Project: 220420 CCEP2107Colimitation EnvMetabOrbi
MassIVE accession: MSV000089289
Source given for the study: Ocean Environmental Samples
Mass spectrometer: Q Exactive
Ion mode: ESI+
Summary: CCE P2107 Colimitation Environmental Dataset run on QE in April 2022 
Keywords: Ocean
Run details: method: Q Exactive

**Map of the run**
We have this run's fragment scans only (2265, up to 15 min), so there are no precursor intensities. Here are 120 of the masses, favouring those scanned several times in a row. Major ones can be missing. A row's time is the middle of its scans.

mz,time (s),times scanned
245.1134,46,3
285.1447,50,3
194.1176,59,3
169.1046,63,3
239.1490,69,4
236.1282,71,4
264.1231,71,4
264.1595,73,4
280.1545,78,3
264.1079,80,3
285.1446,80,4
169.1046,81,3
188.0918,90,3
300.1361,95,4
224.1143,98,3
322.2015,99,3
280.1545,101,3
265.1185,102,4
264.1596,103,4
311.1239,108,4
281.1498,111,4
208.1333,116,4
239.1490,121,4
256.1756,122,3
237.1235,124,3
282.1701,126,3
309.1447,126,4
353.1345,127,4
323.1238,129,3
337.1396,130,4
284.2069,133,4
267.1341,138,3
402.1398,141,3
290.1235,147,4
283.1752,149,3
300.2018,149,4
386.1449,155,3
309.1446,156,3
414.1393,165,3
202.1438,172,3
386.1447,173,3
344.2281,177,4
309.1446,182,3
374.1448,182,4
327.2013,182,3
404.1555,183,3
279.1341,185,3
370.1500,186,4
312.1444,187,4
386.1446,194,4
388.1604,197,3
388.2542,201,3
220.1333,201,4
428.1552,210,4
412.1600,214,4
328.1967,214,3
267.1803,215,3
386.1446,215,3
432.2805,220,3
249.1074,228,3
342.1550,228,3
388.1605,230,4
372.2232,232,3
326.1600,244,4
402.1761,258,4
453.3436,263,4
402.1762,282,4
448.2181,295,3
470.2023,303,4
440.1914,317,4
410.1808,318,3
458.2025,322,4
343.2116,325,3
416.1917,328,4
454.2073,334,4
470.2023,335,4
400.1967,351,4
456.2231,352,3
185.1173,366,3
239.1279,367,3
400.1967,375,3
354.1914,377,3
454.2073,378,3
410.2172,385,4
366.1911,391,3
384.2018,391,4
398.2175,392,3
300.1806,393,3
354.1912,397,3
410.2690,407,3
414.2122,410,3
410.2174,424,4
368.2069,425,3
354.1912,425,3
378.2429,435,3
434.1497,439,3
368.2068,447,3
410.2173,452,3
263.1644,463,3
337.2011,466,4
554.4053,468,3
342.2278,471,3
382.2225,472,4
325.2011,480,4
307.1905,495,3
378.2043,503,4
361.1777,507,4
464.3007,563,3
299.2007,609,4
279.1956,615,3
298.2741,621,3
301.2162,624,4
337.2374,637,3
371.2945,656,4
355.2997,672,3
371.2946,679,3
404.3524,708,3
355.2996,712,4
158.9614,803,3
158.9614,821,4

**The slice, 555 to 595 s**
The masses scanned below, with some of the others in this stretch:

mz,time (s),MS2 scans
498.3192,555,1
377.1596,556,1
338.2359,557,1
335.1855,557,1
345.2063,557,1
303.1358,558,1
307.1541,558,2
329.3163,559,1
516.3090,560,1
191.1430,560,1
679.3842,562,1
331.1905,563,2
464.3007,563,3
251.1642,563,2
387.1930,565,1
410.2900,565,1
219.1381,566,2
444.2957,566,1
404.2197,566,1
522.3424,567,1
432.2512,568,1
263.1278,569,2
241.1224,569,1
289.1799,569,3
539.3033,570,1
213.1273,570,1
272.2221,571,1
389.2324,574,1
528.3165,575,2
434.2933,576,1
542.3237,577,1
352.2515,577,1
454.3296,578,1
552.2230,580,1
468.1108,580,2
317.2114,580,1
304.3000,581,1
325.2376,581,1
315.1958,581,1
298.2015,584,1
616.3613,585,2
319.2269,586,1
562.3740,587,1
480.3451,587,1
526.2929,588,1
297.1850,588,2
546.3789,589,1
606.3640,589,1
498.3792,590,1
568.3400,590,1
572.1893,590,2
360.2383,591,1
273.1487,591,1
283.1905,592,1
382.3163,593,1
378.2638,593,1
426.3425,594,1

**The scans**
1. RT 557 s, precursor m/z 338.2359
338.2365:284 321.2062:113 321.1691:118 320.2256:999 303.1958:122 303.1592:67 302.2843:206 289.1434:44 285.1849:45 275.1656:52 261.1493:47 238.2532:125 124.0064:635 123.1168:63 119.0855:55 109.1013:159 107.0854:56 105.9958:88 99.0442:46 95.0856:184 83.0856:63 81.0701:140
Likely formula C16H35NO4S ([M+H]+, ion C16H36NO4S+). (p = 0.97).
Peaks:
  m/z 338.2365 precursor
  m/z 320.2256 C16H34NO3S+ loss of H2O
  m/z 238.2532 C16H32N+
  m/z 124.0064 C2H6NO3S+
  m/z 123.1168 C9H15+
  m/z 119.0855 C9H11+
  m/z 109.1013 C8H13+
  m/z 107.0854 C8H11+
  m/z 105.9958 C2H4NO2S+
  m/z 99.0442 C5H7O2+
  m/z 95.0856 C7H11+
  m/z 83.0856 C6H11+
  m/z 81.0701 C6H9+
Structure candidates for C16H35NO4S [M+H]+, most likely first:
  CCCCCCCCCCCCCC(O)C(N)CS(=O)(=O)O (in silico): 0.12
  other: 0.88

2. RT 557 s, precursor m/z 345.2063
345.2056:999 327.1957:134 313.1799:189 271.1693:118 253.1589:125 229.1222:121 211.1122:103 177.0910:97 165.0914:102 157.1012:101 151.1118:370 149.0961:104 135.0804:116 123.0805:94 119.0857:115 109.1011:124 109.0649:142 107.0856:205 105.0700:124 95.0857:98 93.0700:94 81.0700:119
Formula only (level 4): C21H28O4, [M+H]+.
Peaks:
  m/z 345.2056 precursor
  m/z 327.1957 C21H27O3+ loss of H2O
  m/z 313.1799 C20H25O3+ loss of CH4O
  m/z 271.1693 C18H23O2+ loss of C3H6O2
  m/z 253.1589 C18H21O+ loss of C3H8O3
  m/z 229.1222 C15H17O2+ loss of C6H12O2
  m/z 211.1122 C15H15O+ loss of C6H14O3
  m/z 177.0910 C11H13O2+ loss of C10H16O2
  m/z 165.0914 C10H13O2+ loss of C11H16O2
  m/z 157.1012 C12H13+ loss of C9H16O4
  m/z 151.1118 C10H15O+ loss of C11H14O3
  m/z 149.0961 C10H13O+ loss of C11H16O3
  m/z 135.0804 C9H11O+
  m/z 123.0805 C8H11O+
  m/z 119.0857 C9H11+
  m/z 109.1011 C8H13+
  m/z 109.0649 C7H9O+
  m/z 107.0856 C8H11+
  m/z 105.0700 C8H9+
  m/z 95.0857 C7H11+
  m/z 93.0700 C7H9+
  m/z 81.0700 C6H9+

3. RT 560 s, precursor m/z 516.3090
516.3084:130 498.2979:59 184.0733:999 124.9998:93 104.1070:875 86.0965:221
Lipid: LPC 18:4 (C26H46NO7P, [M+H]+).
Peaks:
  m/z 516.3084 precursor
  m/z 498.2979 C26H45NO6P+ loss of H2O
  m/z 184.0733 C5H15NO4P+
  m/z 124.9998 C2H6O4P+
  m/z 104.1070 C5H14NO+
  m/z 86.0965 C5H12N+

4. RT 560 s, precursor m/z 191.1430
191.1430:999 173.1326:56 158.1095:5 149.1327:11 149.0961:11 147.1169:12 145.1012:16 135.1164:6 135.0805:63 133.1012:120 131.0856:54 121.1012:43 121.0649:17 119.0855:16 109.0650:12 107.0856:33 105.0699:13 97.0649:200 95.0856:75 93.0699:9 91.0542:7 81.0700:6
Composition C13H19O+; not identified further. (p = 1.00).
Peaks:
  m/z 191.1430 precursor
  m/z 173.1326 C13H17+ loss of H2O
  m/z 149.1327 C11H17+ loss of C2H2O
  m/z 149.0961 C10H13O+ loss of C3H6
  m/z 147.1169 C11H15+ loss of C2H4O
  m/z 145.1012 C11H13+ loss of C2H6O
  m/z 135.0805 C9H11O+ loss of C4H8
  m/z 131.0856 C10H11+ loss of C3H8O
  m/z 121.0649 C8H9O+ loss of C5H10
  m/z 119.0855 C9H11+ loss of C4H8O
  m/z 109.0650 C7H9O+ loss of C6H10
  m/z 107.0856 C8H11+ loss of C5H8O
  m/z 105.0699 C8H9+ loss of C5H10O
  m/z 97.0649 C6H9O+ loss of C7H10
  m/z 95.0856 C7H11+ loss of C6H8O
  m/z 93.0699 C7H9+ loss of C6H10O

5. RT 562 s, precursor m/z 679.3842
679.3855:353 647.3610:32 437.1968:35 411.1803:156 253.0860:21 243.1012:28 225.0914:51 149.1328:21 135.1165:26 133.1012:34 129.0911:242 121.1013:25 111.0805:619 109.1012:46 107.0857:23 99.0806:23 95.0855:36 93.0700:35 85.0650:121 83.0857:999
Ion formula probably C40H55O9+. (p = 0.75).
Peaks:
  m/z 679.3855 precursor
  m/z 411.1803 C24H27O6+
  m/z 225.0914 C15H13O2+
  m/z 129.0911 C7H13O2+
  m/z 111.0805 C7H11O+
  m/z 109.1012 C8H13+
  m/z 85.0650 C5H9O+
  m/z 83.0857 C6H11+

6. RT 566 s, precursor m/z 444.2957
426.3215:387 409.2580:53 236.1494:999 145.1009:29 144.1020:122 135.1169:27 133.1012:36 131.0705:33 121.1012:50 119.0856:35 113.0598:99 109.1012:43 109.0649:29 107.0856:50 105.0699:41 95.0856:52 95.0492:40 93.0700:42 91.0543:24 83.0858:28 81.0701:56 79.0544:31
Ion formula probably C23H42NO7+. (p = 0.72).
Peaks:
  m/z 409.2580 C23H37O6+ loss of H2O + NH3
  m/z 236.1494 C10H22NO5+
  m/z 113.0598 C6H9O2+
  m/z 109.1012 C8H13+
  m/z 107.0856 C8H11+
  m/z 105.0699 C8H9+
  m/z 95.0856 C7H11+
  m/z 93.0700 C7H9+
  m/z 81.0701 C6H9+

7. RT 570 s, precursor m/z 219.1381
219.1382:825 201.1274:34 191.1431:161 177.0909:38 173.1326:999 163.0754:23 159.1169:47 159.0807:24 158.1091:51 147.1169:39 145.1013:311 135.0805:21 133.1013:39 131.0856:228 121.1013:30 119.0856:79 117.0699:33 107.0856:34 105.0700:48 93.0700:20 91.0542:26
Composition C14H19O2+; not identified further. (p = 1.00).
Peaks:
  m/z 219.1382 precursor
  m/z 191.1431 C13H19O+ loss of CO
  m/z 173.1326 C13H17+ loss of CH2O2
  m/z 159.1169 C12H15+ loss of C2H4O2
  m/z 145.1013 C11H13+ loss of C3H6O2
  m/z 131.0856 C10H11+ loss of C4H8O2
  m/z 119.0856 C9H11+ loss of C5H8O2
  m/z 105.0700 C8H9+ loss of C6H10O2

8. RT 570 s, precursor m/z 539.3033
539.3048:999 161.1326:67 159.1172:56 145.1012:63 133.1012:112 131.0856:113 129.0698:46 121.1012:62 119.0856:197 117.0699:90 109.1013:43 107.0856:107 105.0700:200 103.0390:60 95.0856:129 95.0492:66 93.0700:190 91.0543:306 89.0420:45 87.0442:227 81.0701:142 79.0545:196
Best formula C29H43FO8 as [M+H]+; not identified further.
Peaks:
  m/z 539.3048 precursor
  m/z 161.1326 C12H17+
  m/z 145.1012 C11H13+
  m/z 131.0856 C10H11+
  m/z 129.0698 C10H9+
  m/z 119.0856 C9H11+
  m/z 117.0699 C9H9+
  m/z 109.1013 C8H13+
  m/z 107.0856 C8H11+
  m/z 105.0700 C8H9+
  m/z 103.0390 C4H7O3+
  m/z 95.0856 C7H11+
  m/z 95.0492 C6H7O+
  m/z 93.0700 C7H9+
  m/z 91.0543 C7H7+
  m/z 87.0442 C4H7O2+
  m/z 81.0701 C6H9+

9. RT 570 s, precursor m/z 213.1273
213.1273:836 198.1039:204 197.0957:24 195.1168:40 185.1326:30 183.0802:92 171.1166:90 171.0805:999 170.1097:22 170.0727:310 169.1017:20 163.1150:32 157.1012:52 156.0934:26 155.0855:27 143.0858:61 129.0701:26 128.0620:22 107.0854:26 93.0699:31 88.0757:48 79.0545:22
Composition C15H17O+; not identified further. (p = 1.00).
Peaks:
  m/z 213.1273 precursor
  m/z 198.1039 C14H14O+•
  m/z 195.1168 C15H15+ loss of H2O
  m/z 183.0802 C13H11O+ loss of C2H6
  m/z 171.1166 C13H15+ loss of C2H2O
  m/z 171.0805 C12H11O+ loss of C3H6
  m/z 170.0727 C12H10O+•
  m/z 157.1012 C12H13+ loss of C3H4O
  m/z 143.0858 C11H11+ loss of C4H6O

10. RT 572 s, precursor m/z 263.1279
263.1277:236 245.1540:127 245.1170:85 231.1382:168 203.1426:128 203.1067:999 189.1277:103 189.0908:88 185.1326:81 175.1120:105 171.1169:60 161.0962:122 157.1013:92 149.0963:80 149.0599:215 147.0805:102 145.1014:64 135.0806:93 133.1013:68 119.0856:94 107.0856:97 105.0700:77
Composition C15H19O4+; not identified further. (p = 1.00).
Peaks:
  m/z 263.1277 precursor
  m/z 245.1170 C15H17O3+ loss of H2O
  m/z 203.1067 C13H15O2+ loss of C2H4O2
  m/z 189.1277 C13H17O+ loss of C2H2O3
  m/z 189.0908 C12H13O2+ loss of C3H6O2
  m/z 185.1326 C14H17+ loss of CH2O4
  m/z 175.1120 C12H15O+ loss of C3H4O3
  m/z 171.1169 C13H15+ loss of C2H4O4
  m/z 161.0962 C11H13O+ loss of C4H6O3
  m/z 157.1013 C12H13+ loss of C3H6O4
  m/z 149.0963 C10H13O+ loss of C5H6O3
  m/z 149.0599 C9H9O2+ loss of C6H10O2
  m/z 147.0805 C10H11O+ loss of C5H8O3
  m/z 145.1014 C11H13+ loss of C4H6O4
  m/z 135.0806 C9H11O+ loss of C6H8O3
  m/z 119.0856 C9H11+ loss of C6H8O4
  m/z 107.0856 C8H11+ loss of C7H8O4
  m/z 105.0700 C8H9+ loss of C7H10O4

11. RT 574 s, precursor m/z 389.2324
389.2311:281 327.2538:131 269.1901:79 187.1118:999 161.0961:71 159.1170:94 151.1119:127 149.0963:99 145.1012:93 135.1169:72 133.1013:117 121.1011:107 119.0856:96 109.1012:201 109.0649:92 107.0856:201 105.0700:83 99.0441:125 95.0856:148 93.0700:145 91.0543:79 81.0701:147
Likely formula C23H32O5 ([M+H]+, ion C23H33O5+). (p = 0.88).
Peaks:
  m/z 389.2311 precursor
  m/z 269.1901 C19H25O+ loss of C4H8O4
  m/z 187.1118 C13H15O+
  m/z 161.0961 C11H13O+
  m/z 159.1170 C12H15+
  m/z 151.1119 C10H15O+
  m/z 149.0963 C10H13O+
  m/z 145.1012 C11H13+
  m/z 135.1169 C10H15+
  m/z 119.0856 C9H11+
  m/z 109.1012 C8H13+
  m/z 109.0649 C7H9O+
  m/z 107.0856 C8H11+
  m/z 105.0700 C8H9+
  m/z 99.0441 C5H7O2+
  m/z 95.0856 C7H11+
  m/z 93.0700 C7H9+
  m/z 91.0543 C7H7+
  m/z 81.0701 C6H9+

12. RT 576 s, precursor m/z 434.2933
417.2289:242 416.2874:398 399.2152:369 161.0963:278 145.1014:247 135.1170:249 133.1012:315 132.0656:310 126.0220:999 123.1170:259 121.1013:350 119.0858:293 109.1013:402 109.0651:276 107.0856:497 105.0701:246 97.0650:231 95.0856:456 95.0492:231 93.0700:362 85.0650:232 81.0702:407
Ranked ion formulas (unconfirmed): C22H44NO5S+, score 0.46. Small ions: 145.1014 C11H13+, 135.1170 C10H15+, 132.0656 C5H10NO3+, 123.1170 C9H15+, 119.0858 C9H11+, 109.1013 C8H13+, 109.0651 C7H9O+, 107.0856 C8H11+, 105.0701 C8H9+, 97.0650 C6H9O+, 95.0856 C7H11+, 95.0492 C6H7O+, 93.0700 C7H9+, 85.0650 C5H9O+, 81.0702 C6H9+.

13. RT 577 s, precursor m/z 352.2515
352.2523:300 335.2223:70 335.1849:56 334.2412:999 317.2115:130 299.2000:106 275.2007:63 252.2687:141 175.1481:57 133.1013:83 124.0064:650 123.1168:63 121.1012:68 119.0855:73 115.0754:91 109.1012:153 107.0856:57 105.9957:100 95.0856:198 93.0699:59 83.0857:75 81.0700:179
Likely formula C17H37NO4S ([M+H]+, ion C17H38NO4S+). (p = 0.93).
Peaks:
  m/z 352.2523 precursor
  m/z 334.2412 C17H36NO3S+ loss of H2O
  m/z 252.2687 C17H34N+
  m/z 175.1481 C13H19+
  m/z 124.0064 C2H6NO3S+
  m/z 123.1168 C9H15+
  m/z 119.0855 C9H11+
  m/z 115.0754 C6H11O2+
  m/z 109.1012 C8H13+
  m/z 107.0856 C8H11+
  m/z 105.9957 C2H4NO2S+
  m/z 95.0856 C7H11+
  m/z 93.0699 C7H9+
  m/z 83.0857 C6H11+
  m/z 81.0700 C6H9+

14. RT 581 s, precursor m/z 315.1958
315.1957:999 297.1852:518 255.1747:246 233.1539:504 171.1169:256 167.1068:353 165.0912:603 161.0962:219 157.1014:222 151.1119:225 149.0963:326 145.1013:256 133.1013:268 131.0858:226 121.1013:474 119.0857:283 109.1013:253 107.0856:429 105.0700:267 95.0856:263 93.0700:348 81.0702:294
Composition C20H27O3+; not identified further. (p = 1.00).
Peaks:
  m/z 315.1957 precursor
  m/z 297.1852 C20H25O2+ loss of H2O
  m/z 255.1747 C18H23O+ loss of C2H4O2
  m/z 233.1539 C15H21O2+ loss of C5H6O
  m/z 171.1169 C13H15+ loss of C7H12O3
  m/z 167.1068 C10H15O2+ loss of C10H12O
  m/z 165.0912 C10H13O2+ loss of C10H14O
  m/z 161.0962 C11H13O+ loss of C9H14O2
  m/z 157.1014 C12H13+ loss of C8H14O3
  m/z 151.1119 C10H15O+ loss of C10H12O2
  m/z 149.0963 C10H13O+ loss of C10H14O2
  m/z 145.1013 C11H13+ loss of C9H14O3
  m/z 131.0858 C10H11+ loss of C10H16O3
  m/z 119.0857 C9H11+ loss of C11H16O3
  m/z 109.1013 C8H13+
  m/z 107.0856 C8H11+
  m/z 105.0700 C8H9+
  m/z 95.0856 C7H11+
  m/z 93.0700 C7H9+
  m/z 81.0702 C6H9+

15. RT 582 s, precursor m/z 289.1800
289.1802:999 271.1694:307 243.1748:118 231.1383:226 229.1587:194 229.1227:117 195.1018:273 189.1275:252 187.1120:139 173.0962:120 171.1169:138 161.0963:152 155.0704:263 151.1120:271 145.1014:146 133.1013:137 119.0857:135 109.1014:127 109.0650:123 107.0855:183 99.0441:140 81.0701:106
Composition C18H25O3+; not identified further. (p = 1.00).
Peaks:
  m/z 289.1802 precursor
  m/z 271.1694 C18H23O2+ loss of H2O
  m/z 243.1748 C17H23O+ loss of CH2O2
  m/z 231.1383 C15H19O2+ loss of C3H6O
  m/z 229.1587 C16H21O+ loss of C2H4O2
  m/z 229.1227 C15H17O2+ loss of C3H8O
  m/z 195.1018 C11H15O3+ loss of C7H10
  m/z 189.1275 C13H17O+ loss of C5H8O2
  m/z 187.1120 C13H15O+ loss of C5H10O2
  m/z 173.0962 C12H13O+ loss of C6H12O2
  m/z 171.1169 C13H15+ loss of C5H10O3
  m/z 161.0963 C11H13O+ loss of C7H12O2
  m/z 155.0704 C8H11O3+ loss of C10H14
  m/z 151.1120 C10H15O+ loss of C8H10O2
  m/z 145.1014 C11H13+ loss of C7H12O3
  m/z 119.0857 C9H11+ loss of C9H14O3
  m/z 109.1014 C8H13+ loss of C10H12O3
  m/z 109.0650 C7H9O+ loss of C11H16O2
  m/z 107.0855 C8H11+ loss of C10H14O3
  m/z 99.0441 C5H7O2+ loss of C13H18O
  m/z 81.0701 C6H9+

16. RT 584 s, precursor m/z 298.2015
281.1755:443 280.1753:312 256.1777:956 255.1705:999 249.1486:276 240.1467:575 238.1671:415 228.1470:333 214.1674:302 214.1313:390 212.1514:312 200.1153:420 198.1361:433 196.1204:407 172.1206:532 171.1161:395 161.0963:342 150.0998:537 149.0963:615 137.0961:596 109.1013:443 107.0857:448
Ion formula probably C16H28NO4+.

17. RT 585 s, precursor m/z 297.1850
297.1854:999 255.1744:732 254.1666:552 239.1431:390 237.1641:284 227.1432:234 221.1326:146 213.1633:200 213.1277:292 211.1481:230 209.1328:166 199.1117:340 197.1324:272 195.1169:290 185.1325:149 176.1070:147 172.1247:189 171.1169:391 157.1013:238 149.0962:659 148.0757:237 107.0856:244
Composition C20H25O2+; not identified further. (p = 0.99).
Peaks:
  m/z 297.1854 precursor
  m/z 255.1744 C18H23O+ loss of C2H2O
  m/z 254.1666 C18H22O+•
  m/z 239.1431 C17H19O+ loss of C3H6O
  m/z 237.1641 C18H21+ loss of C2H4O2
  m/z 227.1432 C16H19O+ loss of C4H6O
  m/z 221.1326 C17H17+ loss of C3H8O2
  m/z 213.1633 C16H21+ loss of C4H4O2
  m/z 213.1277 C15H17O+ loss of C5H8O
  m/z 211.1481 C16H19+ loss of C4H6O2
  m/z 209.1328 C16H17+ loss of C4H8O2
  m/z 199.1117 C14H15O+ loss of C6H10O
  m/z 197.1324 C15H17+ loss of C5H8O2
  m/z 195.1169 C15H15+ loss of C5H10O2
  m/z 185.1325 C14H17+ loss of C6H8O2
  m/z 172.1247 C13H16+•
  m/z 171.1169 C13H15+ loss of C7H10O2
  m/z 157.1013 C12H13+ loss of C8H12O2
  m/z 149.0962 C10H13O+ loss of C10H12O
  m/z 107.0856 C8H11+ loss of C12H14O2

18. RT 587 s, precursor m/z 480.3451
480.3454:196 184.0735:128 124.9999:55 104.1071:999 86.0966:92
Composition C24H51NO6P+; not identified further. (p = 1.00). Class: Glycerophospholipids.
Peaks:
  m/z 480.3454 precursor
  m/z 184.0735 C5H15NO4P+
  m/z 124.9999 C2H6O4P+
  m/z 104.1071 C5H14NO+
  m/z 86.0966 C5H12N+

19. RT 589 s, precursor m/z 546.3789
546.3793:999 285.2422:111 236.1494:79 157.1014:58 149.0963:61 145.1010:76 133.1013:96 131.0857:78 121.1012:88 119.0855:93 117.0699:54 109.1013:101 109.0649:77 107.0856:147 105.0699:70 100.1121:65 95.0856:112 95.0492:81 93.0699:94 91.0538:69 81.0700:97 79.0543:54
Level 3: LDGTS 22:6 | C32H51NO6 | [M+H]+.
Peaks:
  m/z 546.3793 precursor
  m/z 285.2422 C17H33O3+
  m/z 236.1494 C10H22NO5+
  m/z 157.1014 C12H13+
  m/z 149.0963 C10H13O+
  m/z 145.1010 C11H13+
  m/z 131.0857 C10H11+
  m/z 119.0855 C9H11+
  m/z 117.0699 C9H9+
  m/z 109.1013 C8H13+
  m/z 109.0649 C7H9O+
  m/z 107.0856 C8H11+
  m/z 105.0699 C8H9+
  m/z 100.1121 C6H14N+
  m/z 95.0856 C7H11+
  m/z 95.0492 C6H7O+
  m/z 93.0699 C7H9+
  m/z 91.0538 C7H7+
  m/z 81.0700 C6H9+
  m/z 79.0543 C6H7+

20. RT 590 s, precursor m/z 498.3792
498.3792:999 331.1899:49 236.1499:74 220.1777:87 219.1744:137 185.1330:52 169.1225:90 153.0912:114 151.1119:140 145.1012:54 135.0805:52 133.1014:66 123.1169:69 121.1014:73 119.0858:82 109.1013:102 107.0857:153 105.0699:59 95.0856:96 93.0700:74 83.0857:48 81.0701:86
[M+H]+ of LDGTS 18:2, C28H51NO6 (rule-based lipid annotation). Double-bond position and branching are not determined.
Peaks:
  m/z 498.3792 precursor
  m/z 236.1499 C10H22NO5+
  m/z 219.1744 C15H23O+
  m/z 185.1330 C14H17+
  m/z 169.1225 C10H17O2+
  m/z 153.0912 C9H13O2+
  m/z 151.1119 C10H15O+
  m/z 145.1012 C11H13+
  m/z 135.0805 C9H11O+
  m/z 123.1169 C9H15+
  m/z 119.0858 C9H11+
  m/z 109.1013 C8H13+
  m/z 107.0857 C8H11+
  m/z 105.0699 C8H9+
  m/z 95.0856 C7H11+
  m/z 93.0700 C7H9+
  m/z 83.0857 C6H11+
  m/z 81.0701 C6H9+

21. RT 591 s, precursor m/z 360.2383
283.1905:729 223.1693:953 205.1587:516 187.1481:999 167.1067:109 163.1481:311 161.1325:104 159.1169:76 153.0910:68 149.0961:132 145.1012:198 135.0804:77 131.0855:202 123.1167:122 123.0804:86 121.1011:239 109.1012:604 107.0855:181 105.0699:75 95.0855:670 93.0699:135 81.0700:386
Likely formula C18H30O6 ([M+NH4]+, ion C18H34NO6+). (p = 0.96).
Peaks:
  m/z 283.1905 C16H27O4+ loss of C2H7NO2
  m/z 223.1693 C14H23O2+ loss of C4H11NO4
  m/z 187.1481 C14H19+
  m/z 167.1067 C10H15O2+ loss of C8H19NO4
  m/z 163.1481 C12H19+ loss of C6H15NO6
  m/z 161.1325 C12H17+
  m/z 159.1169 C12H15+
  m/z 153.0910 C9H13O2+
  m/z 149.0961 C10H13O+
  m/z 145.1012 C11H13+
  m/z 135.0804 C9H11O+
  m/z 131.0855 C10H11+
  m/z 123.1167 C9H15+
  m/z 123.0804 C8H11O+
  m/z 109.1012 C8H13+
  m/z 107.0855 C8H11+
  m/z 105.0699 C8H9+
  m/z 95.0855 C7H11+
  m/z 93.0699 C7H9+
  m/z 81.0700 C6H9+

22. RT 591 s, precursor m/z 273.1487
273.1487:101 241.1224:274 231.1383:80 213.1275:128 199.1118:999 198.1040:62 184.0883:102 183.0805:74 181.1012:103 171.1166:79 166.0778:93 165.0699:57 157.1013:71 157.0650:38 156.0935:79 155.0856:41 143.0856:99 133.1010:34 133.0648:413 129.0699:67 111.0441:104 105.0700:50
Composition C17H21O3+; not identified further. (p = 0.99).
Peaks:
  m/z 273.1487 precursor
  m/z 241.1224 C16H17O2+ loss of CH4O
  m/z 231.1383 C15H19O2+ loss of C2H2O
  m/z 213.1275 C15H17O+ loss of C2H4O2
  m/z 199.1118 C14H15O+ loss of C3H6O2
  m/z 184.0883 C13H12O+•
  m/z 183.0805 C13H11O+ loss of C4H10O2
  m/z 181.1012 C14H13+ loss of C3H8O3
  m/z 171.1166 C13H15+ loss of C4H6O3
  m/z 157.1013 C12H13+ loss of C5H8O3
  m/z 155.0856 C12H11+ loss of C5H10O3
  m/z 143.0856 C11H11+ loss of C6H10O3
  m/z 133.0648 C9H9O+ loss of C8H12O2
  m/z 129.0699 C10H9+ loss of C7H12O3
  m/z 111.0441 C6H7O2+ loss of C11H14O
  m/z 105.0700 C8H9+ loss of C9H12O3

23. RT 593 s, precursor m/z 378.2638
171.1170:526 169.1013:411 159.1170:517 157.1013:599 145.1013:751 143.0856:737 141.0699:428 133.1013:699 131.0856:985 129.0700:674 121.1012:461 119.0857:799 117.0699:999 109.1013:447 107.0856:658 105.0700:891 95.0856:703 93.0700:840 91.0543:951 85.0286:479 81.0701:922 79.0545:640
Composition C22H36NO4+; not identified further. (p = 1.00).
Peaks:
  m/z 171.1170 C13H15+
  m/z 169.1013 C13H13+
  m/z 159.1170 C12H15+
  m/z 157.1013 C12H13+
  m/z 145.1013 C11H13+
  m/z 143.0856 C11H11+
  m/z 141.0699 C11H9+
  m/z 131.0856 C10H11+
  m/z 129.0700 C10H9+
  m/z 119.0857 C9H11+
  m/z 117.0699 C9H9+
  m/z 109.1013 C8H13+
  m/z 107.0856 C8H11+
  m/z 105.0700 C8H9+
  m/z 95.0856 C7H11+
  m/z 93.0700 C7H9+
  m/z 91.0543 C7H7+
  m/z 85.0286 C4H5O2+
  m/z 81.0701 C6H9+
  m/z 79.0545 C6H7+

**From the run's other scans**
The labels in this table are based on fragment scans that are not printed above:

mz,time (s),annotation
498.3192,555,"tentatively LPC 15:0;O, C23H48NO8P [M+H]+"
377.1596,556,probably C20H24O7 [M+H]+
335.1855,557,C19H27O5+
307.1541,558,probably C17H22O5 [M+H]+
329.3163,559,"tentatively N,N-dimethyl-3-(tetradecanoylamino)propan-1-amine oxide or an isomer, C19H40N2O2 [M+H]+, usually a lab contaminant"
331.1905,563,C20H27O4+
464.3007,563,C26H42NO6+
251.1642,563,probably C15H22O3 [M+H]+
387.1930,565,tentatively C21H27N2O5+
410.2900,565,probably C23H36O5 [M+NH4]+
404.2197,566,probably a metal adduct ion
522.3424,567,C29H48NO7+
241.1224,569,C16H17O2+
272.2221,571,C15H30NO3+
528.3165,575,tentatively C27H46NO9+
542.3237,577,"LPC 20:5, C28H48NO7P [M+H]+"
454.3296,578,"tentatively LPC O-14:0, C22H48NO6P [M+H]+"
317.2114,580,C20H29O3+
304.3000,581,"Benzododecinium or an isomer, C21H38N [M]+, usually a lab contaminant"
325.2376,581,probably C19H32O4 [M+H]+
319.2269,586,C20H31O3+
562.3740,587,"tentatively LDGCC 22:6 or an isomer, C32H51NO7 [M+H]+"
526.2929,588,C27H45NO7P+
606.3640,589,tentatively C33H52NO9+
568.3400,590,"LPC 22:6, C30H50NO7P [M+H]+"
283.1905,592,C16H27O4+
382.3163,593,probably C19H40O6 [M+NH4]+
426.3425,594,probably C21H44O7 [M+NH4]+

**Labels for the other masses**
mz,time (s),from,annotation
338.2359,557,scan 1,probably C16H35NO4S [M+H]+
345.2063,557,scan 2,probably C21H28O4 [M+H]+
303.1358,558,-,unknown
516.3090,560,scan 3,"LPC 18:4, C26H46NO7P [M+H]+"
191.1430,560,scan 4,C13H19O+
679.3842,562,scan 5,tentatively C40H55O9+
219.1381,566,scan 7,C14H19O2+
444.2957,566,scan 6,tentatively C23H42NO7+
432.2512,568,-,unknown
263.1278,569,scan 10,C15H19O4+
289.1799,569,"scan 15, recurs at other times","C18H25O3+ (perhaps background, or a peak's tail)"
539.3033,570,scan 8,probably C29H43FO8 [M+H]+
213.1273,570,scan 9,C15H17O+
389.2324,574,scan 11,probably C23H32O5 [M+H]+
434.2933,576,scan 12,unknown
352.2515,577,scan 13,probably C17H37NO4S [M+H]+
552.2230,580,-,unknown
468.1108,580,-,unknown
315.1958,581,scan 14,C20H27O3+
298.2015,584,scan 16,tentatively C16H28NO4+
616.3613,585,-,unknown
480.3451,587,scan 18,C24H51NO6P+
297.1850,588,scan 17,C20H25O2+
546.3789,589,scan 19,"LDGTS 22:6, C32H51NO6 [M+H]+"
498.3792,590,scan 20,"LDGTS 18:2, C28H51NO6 [M+H]+"
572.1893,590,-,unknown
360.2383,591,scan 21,probably C18H30O6 [M+NH4]+
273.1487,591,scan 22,C17H21O3+
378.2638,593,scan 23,C22H36NO4+